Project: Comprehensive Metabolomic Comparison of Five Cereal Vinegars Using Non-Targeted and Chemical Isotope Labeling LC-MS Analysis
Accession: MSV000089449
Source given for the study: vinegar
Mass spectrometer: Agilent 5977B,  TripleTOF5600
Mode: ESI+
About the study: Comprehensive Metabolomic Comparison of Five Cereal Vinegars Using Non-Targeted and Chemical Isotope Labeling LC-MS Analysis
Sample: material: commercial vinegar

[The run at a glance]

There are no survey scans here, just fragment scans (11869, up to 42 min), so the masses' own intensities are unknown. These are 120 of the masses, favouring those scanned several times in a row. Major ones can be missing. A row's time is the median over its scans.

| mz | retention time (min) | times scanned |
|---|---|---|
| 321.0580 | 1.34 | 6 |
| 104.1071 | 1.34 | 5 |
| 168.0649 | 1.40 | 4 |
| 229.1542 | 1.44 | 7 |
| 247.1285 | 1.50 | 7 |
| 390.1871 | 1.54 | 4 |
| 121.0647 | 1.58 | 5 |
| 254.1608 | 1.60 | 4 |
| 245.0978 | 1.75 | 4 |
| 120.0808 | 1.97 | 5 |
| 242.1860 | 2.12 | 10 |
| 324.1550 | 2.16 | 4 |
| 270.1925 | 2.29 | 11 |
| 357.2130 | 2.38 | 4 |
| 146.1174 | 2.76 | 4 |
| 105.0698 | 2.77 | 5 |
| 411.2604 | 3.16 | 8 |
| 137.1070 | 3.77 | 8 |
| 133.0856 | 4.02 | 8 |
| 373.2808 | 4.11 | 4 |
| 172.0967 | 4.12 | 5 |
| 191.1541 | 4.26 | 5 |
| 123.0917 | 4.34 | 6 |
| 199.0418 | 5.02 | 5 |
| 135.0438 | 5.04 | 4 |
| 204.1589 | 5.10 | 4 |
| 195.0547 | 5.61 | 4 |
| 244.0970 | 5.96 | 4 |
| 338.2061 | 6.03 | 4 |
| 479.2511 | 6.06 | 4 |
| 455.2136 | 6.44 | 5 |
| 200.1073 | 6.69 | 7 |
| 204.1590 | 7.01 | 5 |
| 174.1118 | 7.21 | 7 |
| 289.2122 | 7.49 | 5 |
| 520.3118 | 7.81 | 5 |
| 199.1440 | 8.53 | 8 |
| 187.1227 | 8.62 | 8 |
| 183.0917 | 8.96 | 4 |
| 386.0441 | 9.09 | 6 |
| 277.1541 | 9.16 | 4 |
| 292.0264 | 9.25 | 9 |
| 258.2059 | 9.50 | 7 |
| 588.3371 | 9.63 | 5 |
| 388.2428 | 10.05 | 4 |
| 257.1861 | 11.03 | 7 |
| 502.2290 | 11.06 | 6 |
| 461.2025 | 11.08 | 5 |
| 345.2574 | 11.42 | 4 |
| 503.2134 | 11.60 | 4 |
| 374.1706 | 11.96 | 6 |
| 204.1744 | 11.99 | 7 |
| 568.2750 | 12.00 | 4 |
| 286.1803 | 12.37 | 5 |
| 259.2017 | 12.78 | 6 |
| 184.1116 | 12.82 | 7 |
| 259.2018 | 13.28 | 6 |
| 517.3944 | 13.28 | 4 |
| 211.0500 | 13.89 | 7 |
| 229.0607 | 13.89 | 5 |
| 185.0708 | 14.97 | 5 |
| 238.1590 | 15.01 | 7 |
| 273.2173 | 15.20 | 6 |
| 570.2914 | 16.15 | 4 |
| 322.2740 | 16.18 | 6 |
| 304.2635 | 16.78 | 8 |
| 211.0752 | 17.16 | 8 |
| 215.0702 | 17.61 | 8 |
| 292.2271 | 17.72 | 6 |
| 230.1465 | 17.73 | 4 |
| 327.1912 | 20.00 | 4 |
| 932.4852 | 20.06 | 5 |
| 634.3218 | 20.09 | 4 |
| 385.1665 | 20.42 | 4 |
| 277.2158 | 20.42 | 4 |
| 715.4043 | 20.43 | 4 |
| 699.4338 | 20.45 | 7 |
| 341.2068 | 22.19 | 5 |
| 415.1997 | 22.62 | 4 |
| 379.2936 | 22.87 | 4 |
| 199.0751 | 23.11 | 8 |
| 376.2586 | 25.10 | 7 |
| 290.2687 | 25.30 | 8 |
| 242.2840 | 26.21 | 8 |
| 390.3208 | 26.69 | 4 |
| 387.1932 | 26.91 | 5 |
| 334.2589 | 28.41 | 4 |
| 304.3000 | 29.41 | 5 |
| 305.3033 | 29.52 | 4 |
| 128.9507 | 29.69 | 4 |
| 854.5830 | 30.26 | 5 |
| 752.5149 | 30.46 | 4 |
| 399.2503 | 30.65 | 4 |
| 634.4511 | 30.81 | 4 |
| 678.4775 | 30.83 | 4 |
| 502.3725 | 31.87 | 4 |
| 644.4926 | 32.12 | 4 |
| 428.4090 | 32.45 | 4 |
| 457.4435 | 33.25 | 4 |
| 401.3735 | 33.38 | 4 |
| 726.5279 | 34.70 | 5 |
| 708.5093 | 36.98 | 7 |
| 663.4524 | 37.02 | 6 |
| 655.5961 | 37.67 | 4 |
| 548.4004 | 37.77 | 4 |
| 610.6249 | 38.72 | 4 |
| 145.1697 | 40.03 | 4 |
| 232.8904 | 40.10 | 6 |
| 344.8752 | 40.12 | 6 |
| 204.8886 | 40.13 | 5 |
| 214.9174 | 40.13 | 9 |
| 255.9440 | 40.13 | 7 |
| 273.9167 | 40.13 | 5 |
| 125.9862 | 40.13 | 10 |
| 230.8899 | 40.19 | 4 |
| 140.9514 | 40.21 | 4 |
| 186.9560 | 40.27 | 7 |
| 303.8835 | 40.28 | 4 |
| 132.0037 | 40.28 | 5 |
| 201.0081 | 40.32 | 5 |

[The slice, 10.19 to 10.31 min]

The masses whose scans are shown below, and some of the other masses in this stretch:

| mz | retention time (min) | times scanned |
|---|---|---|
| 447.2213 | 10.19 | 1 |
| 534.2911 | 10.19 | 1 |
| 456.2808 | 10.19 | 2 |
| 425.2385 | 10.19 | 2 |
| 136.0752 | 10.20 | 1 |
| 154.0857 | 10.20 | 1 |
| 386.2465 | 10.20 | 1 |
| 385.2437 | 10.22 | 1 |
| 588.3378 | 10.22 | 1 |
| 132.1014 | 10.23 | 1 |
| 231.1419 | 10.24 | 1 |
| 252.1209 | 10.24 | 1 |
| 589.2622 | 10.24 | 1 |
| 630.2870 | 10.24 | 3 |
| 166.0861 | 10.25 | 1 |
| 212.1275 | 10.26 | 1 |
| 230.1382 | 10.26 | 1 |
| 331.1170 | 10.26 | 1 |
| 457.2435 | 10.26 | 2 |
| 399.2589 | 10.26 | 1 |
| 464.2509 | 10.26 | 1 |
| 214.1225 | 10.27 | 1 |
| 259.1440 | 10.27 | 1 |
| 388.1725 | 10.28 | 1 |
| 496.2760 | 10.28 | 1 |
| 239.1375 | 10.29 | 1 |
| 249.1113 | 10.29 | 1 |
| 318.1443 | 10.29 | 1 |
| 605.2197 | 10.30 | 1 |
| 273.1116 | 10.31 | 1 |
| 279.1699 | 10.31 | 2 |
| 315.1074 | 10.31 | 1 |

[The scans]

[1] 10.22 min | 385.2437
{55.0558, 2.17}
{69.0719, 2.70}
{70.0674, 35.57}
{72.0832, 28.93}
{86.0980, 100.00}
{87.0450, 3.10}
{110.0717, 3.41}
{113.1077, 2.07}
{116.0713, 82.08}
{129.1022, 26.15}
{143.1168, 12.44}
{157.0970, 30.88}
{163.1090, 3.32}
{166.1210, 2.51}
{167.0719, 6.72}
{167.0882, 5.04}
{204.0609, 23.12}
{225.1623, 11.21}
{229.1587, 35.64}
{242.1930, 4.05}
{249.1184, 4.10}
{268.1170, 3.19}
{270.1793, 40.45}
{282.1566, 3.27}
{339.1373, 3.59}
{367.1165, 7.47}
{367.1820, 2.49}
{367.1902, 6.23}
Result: C18H33N4O5+; most likely C18H32N4O5 as [M+H]+. No structure assigned. Estimated probability 0.96.
Annotated peaks: 270.1793 = C13H24N3O3+; 249.1184 = C8H17N4O5+; 229.1587 = C16H21O+; 204.0609 = C6H10N3O5+; 157.0970 = C7H13N2O2+; 143.1168 = C7H15N2O+; 129.1022 = C6H13N2O+; 116.0713 = C5H10NO2+

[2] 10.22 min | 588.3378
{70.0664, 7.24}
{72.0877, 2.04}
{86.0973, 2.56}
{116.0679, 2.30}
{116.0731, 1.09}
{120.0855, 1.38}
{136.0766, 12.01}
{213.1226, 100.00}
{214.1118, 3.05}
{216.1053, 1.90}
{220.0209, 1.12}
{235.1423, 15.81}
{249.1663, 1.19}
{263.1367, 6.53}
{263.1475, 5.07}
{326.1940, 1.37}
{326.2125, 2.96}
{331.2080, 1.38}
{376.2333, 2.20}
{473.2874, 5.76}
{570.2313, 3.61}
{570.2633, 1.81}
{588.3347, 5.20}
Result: C30H46N5O7+; most likely C30H45N5O7 as [M+H]+. No structure assigned. Estimated probability 0.98. Likely class: Polypeptides.
Annotated peaks: 588.3347 = C30H46N5O7+ precursor; 213.1226 = C10H17N2O3+; 136.0766 = C8H10NO+; 70.0664 = C4H8N+
Chance of each structure for C30H45N5O7 [M+H]+: CCC(C)C(NC(=O)C(NC(=O)C(N)Cc1ccc(O)cc1)C(C)C)C(=O)N1CCCC1C(=O)N1CCCC1C(=O)O (in silico): 0.14; CC(C)CC(NC(=O)C(NC(=O)C(N)Cc1ccc(O)cc1)C(C)C)C(=O)N1CCCC1C(=O)N1CCCC1C(=O)O (in silico): 0.07; other: 0.79

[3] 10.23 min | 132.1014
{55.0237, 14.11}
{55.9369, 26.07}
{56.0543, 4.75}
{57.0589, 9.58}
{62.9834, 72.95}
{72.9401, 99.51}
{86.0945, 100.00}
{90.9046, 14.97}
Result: Best ion formula, uncertain: C6H14NO2+. The call may need more than this one scan. Much of the strong signal is not assigned to this ion.

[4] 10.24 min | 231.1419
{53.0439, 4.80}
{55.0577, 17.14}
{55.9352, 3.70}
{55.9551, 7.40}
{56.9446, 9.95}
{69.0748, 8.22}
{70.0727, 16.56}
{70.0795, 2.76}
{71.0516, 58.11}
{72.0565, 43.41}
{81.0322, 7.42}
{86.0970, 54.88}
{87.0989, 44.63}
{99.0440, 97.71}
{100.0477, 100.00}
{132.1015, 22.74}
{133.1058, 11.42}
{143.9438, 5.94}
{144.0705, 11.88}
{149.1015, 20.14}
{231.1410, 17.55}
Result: The ion is C11H20NO4+. The selected precursor is its M+1 isotope peak.

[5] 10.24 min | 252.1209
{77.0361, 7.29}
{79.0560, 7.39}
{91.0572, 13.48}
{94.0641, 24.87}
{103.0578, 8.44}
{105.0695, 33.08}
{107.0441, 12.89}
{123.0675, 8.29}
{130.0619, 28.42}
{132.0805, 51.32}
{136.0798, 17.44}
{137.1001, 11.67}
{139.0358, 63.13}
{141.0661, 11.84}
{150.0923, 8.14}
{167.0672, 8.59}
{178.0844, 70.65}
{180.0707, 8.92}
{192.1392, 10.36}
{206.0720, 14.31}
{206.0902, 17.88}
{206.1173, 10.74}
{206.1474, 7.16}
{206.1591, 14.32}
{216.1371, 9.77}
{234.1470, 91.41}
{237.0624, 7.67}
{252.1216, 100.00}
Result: Precursor loses CH2O2 to 206.1173. By mass alone: 132.0805 C9H10N+.

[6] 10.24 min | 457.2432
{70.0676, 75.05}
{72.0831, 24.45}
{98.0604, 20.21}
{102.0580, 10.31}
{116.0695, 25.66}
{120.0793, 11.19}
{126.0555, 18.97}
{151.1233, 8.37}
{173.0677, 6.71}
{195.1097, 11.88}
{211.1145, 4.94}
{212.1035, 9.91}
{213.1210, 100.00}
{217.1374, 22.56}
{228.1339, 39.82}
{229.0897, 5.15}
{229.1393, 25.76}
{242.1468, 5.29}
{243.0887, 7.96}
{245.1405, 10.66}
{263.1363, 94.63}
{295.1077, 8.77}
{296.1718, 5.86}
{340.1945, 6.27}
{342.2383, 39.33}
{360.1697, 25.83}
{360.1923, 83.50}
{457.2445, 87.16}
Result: By mass alone: 151.1233 C9H15N2+, 116.0695 C5H10NO2+.

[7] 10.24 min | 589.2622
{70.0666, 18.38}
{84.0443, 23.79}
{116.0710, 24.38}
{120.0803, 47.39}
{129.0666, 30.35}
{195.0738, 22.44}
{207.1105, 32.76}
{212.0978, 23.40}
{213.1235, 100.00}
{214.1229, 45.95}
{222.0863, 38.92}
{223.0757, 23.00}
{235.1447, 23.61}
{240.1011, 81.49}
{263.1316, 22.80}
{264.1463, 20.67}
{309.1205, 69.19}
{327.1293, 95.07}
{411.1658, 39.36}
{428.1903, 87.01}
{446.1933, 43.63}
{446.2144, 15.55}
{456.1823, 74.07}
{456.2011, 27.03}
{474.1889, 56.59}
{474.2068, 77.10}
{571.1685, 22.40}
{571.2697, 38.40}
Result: By mass alone: 116.0710 C5H10NO2+, 84.0443 C4H6NO+. Possible markers: 84.0443 (glutamate or glutamine fragment).

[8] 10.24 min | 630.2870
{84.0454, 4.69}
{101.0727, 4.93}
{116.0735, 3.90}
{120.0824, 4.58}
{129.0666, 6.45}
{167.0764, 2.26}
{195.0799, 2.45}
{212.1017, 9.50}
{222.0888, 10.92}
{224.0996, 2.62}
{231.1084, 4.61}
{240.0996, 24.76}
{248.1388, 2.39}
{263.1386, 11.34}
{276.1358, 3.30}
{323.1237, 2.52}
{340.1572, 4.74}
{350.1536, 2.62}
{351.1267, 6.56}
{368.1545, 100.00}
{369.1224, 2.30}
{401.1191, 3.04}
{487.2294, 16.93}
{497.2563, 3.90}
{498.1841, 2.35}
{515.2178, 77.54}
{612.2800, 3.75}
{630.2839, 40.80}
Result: C29H40N7O9+; most likely C29H39N7O9 as [M+H]+. No structure assigned. Estimated probability 0.95. Likely class: Polypeptides.
Annotated peaks: 630.2839 = C29H40N7O9+ precursor; 351.1267 = C10H19N6O8+; 263.1386 = C14H19N2O3+; 231.1084 = C8H15N4O4+; 129.0666 = C5H9N2O2+; 84.0454 = C4H6NO+
Chance of each structure for C29H39N7O9 [M+H]+: NC(=O)CCC(NC(=O)C1CCC(=O)N1)C(=O)NC(CCC(N)=O)C(=O)NC(Cc1ccccc1)C(=O)N1CCCC1C(=O)O (in silico): 0.21; other: 0.79

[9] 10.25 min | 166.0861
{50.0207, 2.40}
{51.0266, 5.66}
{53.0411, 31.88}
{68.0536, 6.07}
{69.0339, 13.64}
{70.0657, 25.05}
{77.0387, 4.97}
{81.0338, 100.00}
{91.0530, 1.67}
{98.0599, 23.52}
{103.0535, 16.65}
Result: C9H12NO2+; most likely C9H11NO2 as [M+H]+. No structure assigned. Estimated probability 0.98. Likely class: Furans.
Annotated peaks: 103.0535 = C8H7+; 98.0599 = C5H8NO+; 81.0338 = C5H5O+; 77.0387 = C6H5+; 70.0657 = C4H8N+; 69.0339 = C4H5O+
Chance of each structure for C9H11NO2 [M+H]+: 1-(furan-2-ylmethyl)pyrrolidin-2-one, O=C1CCCN1Cc1ccco1: 0.36; other: 0.64

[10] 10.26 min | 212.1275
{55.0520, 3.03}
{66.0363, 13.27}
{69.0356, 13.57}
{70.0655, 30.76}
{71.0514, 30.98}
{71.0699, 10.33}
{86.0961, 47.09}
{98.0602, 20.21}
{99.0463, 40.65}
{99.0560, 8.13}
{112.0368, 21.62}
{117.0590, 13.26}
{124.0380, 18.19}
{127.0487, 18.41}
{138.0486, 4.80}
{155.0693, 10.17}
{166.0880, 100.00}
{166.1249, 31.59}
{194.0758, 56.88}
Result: C11H18NO3+; most likely C11H17NO3 as [M+H]+. No structure assigned. Much of the strong signal is not assigned to this ion.

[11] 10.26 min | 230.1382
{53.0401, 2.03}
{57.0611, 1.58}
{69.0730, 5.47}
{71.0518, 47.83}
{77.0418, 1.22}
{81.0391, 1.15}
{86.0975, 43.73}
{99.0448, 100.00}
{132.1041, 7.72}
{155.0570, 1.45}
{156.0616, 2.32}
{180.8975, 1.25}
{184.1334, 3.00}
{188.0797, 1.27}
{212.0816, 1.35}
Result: Best ion formula, uncertain: C11H20NO4+. Another ion of the same compound would help confirm this. Estimated probability 0.90.
Annotated peaks: 99.0448 = C5H7O2+; 86.0975 = C5H12N+

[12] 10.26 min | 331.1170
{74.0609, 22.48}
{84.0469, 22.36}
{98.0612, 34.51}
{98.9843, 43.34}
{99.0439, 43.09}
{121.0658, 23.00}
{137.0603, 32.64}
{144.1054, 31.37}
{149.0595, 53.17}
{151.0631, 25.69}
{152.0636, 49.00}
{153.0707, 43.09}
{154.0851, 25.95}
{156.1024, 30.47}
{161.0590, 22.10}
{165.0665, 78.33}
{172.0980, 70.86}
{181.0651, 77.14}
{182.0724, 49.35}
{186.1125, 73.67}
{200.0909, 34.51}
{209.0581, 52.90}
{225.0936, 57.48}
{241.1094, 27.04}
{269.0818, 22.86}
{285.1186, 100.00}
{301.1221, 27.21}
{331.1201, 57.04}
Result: By mass alone: 121.0658 C8H9O+, 98.0612 C5H8NO+, 74.0609 C3H8NO+.

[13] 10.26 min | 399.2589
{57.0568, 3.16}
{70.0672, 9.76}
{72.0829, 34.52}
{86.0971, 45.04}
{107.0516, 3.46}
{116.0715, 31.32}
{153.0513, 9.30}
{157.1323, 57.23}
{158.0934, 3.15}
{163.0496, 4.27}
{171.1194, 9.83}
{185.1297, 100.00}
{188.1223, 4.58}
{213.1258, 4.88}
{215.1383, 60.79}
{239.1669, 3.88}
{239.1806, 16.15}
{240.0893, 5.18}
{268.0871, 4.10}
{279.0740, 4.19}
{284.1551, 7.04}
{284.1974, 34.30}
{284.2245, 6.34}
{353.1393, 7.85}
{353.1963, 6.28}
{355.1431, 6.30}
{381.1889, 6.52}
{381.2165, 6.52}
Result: C19H35N4O5+; most likely C19H34N4O5 as [M+H]+. No structure assigned. Estimated probability 0.96.
Annotated peaks: 284.1974 = C14H26N3O3+; 215.1383 = C10H19N2O3+; 185.1297 = C9H17N2O2+; 163.0496 = C8H7N2O2+; 153.0513 = C3H9N2O5+; 116.0715 = C5H10NO2+; 86.0971 = C5H12N+
Chance of each structure for C19H34N4O5 [M+H]+: CCC(C)C(N)C(=O)NC(C)C(=O)NC(C(=O)N1CCCC1C(=O)O)C(C)C: 0.05; CC(C)CC(NC(=O)C(C)N)C(=O)NC(C(=O)N1CCCC1C(=O)O)C(C)C (in silico): 0.03; CCC(C)C(NC(=O)C(C)N)C(=O)NC(C(=O)N1CCCC1C(=O)O)C(C)C (in silico): 0.03; other: 0.89

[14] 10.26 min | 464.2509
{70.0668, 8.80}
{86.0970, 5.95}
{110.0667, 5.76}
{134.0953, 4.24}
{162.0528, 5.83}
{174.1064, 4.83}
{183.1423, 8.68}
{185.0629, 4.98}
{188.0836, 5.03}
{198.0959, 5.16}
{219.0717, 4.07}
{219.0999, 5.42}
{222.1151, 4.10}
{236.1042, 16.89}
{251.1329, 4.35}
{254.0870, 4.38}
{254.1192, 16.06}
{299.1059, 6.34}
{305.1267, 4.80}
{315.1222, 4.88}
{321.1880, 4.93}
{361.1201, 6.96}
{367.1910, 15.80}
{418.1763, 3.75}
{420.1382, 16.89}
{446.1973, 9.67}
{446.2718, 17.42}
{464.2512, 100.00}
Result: Best ion formula, uncertain: C20H35N5NaO6+. Another ion of the same compound would help confirm this.

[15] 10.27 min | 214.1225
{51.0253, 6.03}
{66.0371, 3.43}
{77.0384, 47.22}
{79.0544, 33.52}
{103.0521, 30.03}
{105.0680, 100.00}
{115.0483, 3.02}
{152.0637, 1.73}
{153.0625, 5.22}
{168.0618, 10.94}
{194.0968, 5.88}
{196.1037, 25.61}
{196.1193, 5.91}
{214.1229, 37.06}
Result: By mass alone: 79.0544 C6H7+, 77.0384 C6H5+.

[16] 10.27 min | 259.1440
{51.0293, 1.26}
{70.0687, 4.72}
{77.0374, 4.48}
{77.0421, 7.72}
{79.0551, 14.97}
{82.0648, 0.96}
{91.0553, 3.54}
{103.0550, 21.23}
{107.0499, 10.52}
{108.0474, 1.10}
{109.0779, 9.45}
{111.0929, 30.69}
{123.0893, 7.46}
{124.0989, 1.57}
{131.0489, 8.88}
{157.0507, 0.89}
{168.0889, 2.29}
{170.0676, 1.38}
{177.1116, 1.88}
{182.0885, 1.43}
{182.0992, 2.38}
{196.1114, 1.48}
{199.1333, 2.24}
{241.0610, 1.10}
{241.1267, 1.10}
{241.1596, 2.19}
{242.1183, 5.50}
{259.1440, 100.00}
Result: Best ion formula, uncertain: C15H19N2O2+. This scan alone may not settle the call. Estimated probability 0.72.
Annotated peaks: 259.1440 = C15H19N2O2+ precursor; 242.1183 = C15H16NO2+; 196.1114 = C14H14N+; 131.0489 = C9H7O+; 111.0929 = C6H11N2+; 107.0499 = C7H7O+; 103.0550 = C8H7+; 91.0553 = C7H7+; 79.0551 = C6H7+; 77.0374 = C6H5+

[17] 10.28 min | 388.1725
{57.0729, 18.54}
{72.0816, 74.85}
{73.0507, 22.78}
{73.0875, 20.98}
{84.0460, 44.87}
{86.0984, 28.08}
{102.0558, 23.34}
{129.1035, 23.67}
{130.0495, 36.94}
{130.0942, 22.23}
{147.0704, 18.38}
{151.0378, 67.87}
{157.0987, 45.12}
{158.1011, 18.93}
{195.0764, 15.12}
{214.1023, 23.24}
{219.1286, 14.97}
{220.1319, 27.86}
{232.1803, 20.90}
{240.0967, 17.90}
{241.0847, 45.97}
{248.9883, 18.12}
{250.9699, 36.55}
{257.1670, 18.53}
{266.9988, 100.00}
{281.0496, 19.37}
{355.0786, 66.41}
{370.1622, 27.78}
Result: Precursor loses H2O to 370.1622. By mass alone: 130.0495 C5H8NO3+, 129.1035 C6H13N2O+, 102.0558 C4H8NO2+, 72.0816 C4H10N+.

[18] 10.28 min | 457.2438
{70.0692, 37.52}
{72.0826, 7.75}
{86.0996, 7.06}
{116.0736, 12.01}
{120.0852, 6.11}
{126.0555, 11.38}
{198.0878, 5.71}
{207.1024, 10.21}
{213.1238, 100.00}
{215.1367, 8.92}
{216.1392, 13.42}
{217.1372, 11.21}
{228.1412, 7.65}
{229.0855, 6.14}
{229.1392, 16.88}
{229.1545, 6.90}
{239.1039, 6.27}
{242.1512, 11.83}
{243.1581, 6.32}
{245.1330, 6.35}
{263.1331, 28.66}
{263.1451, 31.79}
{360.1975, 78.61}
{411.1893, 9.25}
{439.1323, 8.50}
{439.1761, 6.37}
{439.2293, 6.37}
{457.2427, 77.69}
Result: Best ion formula, uncertain: C24H33N4O5+. Estimated probability 0.54.
Annotated peaks: 457.2427 = C24H33N4O5+ precursor; 411.1893 = C23H27N2O5+; 263.1451 = C19H19O+; 263.1331 = C9H19N4O5+; 245.1330 = C19H17+; 242.1512 = C11H20N3O3+; 239.1039 = C11H15N2O4+; 229.1545 = C11H21N2O3+; 229.0855 = C14H13O3+; 216.1392 = C14H18NO+; 213.1238 = C10H17N2O3+; 207.1024 = C12H15O3+; 198.0878 = C8H12N3O3+; 126.0555 = C6H8NO2+

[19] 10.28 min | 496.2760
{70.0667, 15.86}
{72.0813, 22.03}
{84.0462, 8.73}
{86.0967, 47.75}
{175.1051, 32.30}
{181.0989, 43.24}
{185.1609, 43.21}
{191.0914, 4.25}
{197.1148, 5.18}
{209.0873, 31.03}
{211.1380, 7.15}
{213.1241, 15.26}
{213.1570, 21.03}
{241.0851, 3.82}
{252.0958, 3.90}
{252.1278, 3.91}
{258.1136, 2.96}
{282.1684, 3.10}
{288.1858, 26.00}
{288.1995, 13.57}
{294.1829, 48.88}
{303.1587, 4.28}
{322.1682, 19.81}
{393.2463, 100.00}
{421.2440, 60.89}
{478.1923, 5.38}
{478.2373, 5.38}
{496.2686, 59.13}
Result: Precursor loses C2H5NO2 to 421.2440. By mass alone: 86.0967 C5H12N+, 72.0813 C4H10N+. Possible markers: 86.0967 (leucine or isoleucine immonium).

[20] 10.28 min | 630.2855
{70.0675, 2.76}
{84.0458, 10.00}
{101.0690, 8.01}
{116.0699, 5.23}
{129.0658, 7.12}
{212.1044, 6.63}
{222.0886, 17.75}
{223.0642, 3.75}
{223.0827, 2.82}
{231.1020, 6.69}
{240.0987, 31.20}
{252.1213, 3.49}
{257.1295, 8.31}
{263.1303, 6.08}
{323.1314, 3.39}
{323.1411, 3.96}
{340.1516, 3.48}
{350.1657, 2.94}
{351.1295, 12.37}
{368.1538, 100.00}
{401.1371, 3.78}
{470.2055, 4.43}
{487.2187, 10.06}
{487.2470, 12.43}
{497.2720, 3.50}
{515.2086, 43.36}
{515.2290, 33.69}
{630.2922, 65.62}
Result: C29H40N7O9+; most likely C29H39N7O9 as [M+H]+. No structure assigned. Estimated probability 0.91. Likely class: Polypeptides.
Annotated peaks: 630.2922 = C29H40N7O9+ precursor; 351.1295 = C15H19N4O6+; 263.1303 = C16H15N4+; 257.1295 = C15H17N2O2+; 231.1020 = C14H15O3+; 222.0886 = C10H12N3O3+; 129.0658 = C5H9N2O2+; 116.0699 = C5H10NO2+
Chance of each structure for C29H39N7O9 [M+H]+: NC(=O)CCC(NC(=O)C1CCC(=O)N1)C(=O)NC(CCC(N)=O)C(=O)NC(Cc1ccccc1)C(=O)N1CCCC1C(=O)O (in silico): 0.21; other: 0.79

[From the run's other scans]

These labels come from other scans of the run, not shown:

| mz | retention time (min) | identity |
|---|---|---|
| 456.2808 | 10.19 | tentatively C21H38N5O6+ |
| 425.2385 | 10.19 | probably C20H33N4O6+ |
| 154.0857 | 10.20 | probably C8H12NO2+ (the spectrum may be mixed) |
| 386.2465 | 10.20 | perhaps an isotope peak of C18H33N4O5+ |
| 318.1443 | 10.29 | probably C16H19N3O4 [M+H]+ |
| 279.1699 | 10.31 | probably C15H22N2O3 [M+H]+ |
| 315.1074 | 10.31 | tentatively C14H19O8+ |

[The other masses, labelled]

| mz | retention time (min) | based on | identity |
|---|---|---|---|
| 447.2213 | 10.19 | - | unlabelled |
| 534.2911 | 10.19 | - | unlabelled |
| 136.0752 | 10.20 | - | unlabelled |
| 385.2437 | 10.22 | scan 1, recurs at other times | probably C18H32N4O5 [M+H]+ (perhaps background, or a peak's tail) |
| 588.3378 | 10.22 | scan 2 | probably C30H45N5O7 [M+H]+ |
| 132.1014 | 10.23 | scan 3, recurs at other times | tentatively C6H14NO2+ (the spectrum may be mixed) (perhaps background, or a peak's tail) |
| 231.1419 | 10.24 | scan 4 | perhaps an isotope peak of C11H20NO4+ |
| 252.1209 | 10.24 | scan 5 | unlabelled |
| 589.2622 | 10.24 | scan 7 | unlabelled |
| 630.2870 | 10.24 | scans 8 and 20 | probably C29H39N7O9 [M+H]+ |
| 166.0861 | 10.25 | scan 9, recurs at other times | probably C9H11NO2 [M+H]+ (perhaps background, or a peak's tail) |
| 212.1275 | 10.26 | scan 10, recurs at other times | probably C11H17NO3 [M+H]+ (the spectrum may be mixed) (perhaps background, or a peak's tail) |
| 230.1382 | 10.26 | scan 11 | tentatively C11H20NO4+ |
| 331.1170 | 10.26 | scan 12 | unlabelled |
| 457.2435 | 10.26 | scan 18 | tentatively C24H33N4O5+ |
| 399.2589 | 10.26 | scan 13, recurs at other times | probably C19H34N4O5 [M+H]+ (perhaps background, or a peak's tail) |
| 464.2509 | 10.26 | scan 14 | tentatively C20H35N5NaO6+ |
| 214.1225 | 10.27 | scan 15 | unlabelled |
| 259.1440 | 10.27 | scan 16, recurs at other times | tentatively C15H19N2O2+ (perhaps background, or a peak's tail) |
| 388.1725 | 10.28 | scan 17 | unlabelled |
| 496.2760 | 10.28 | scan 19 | unlabelled |
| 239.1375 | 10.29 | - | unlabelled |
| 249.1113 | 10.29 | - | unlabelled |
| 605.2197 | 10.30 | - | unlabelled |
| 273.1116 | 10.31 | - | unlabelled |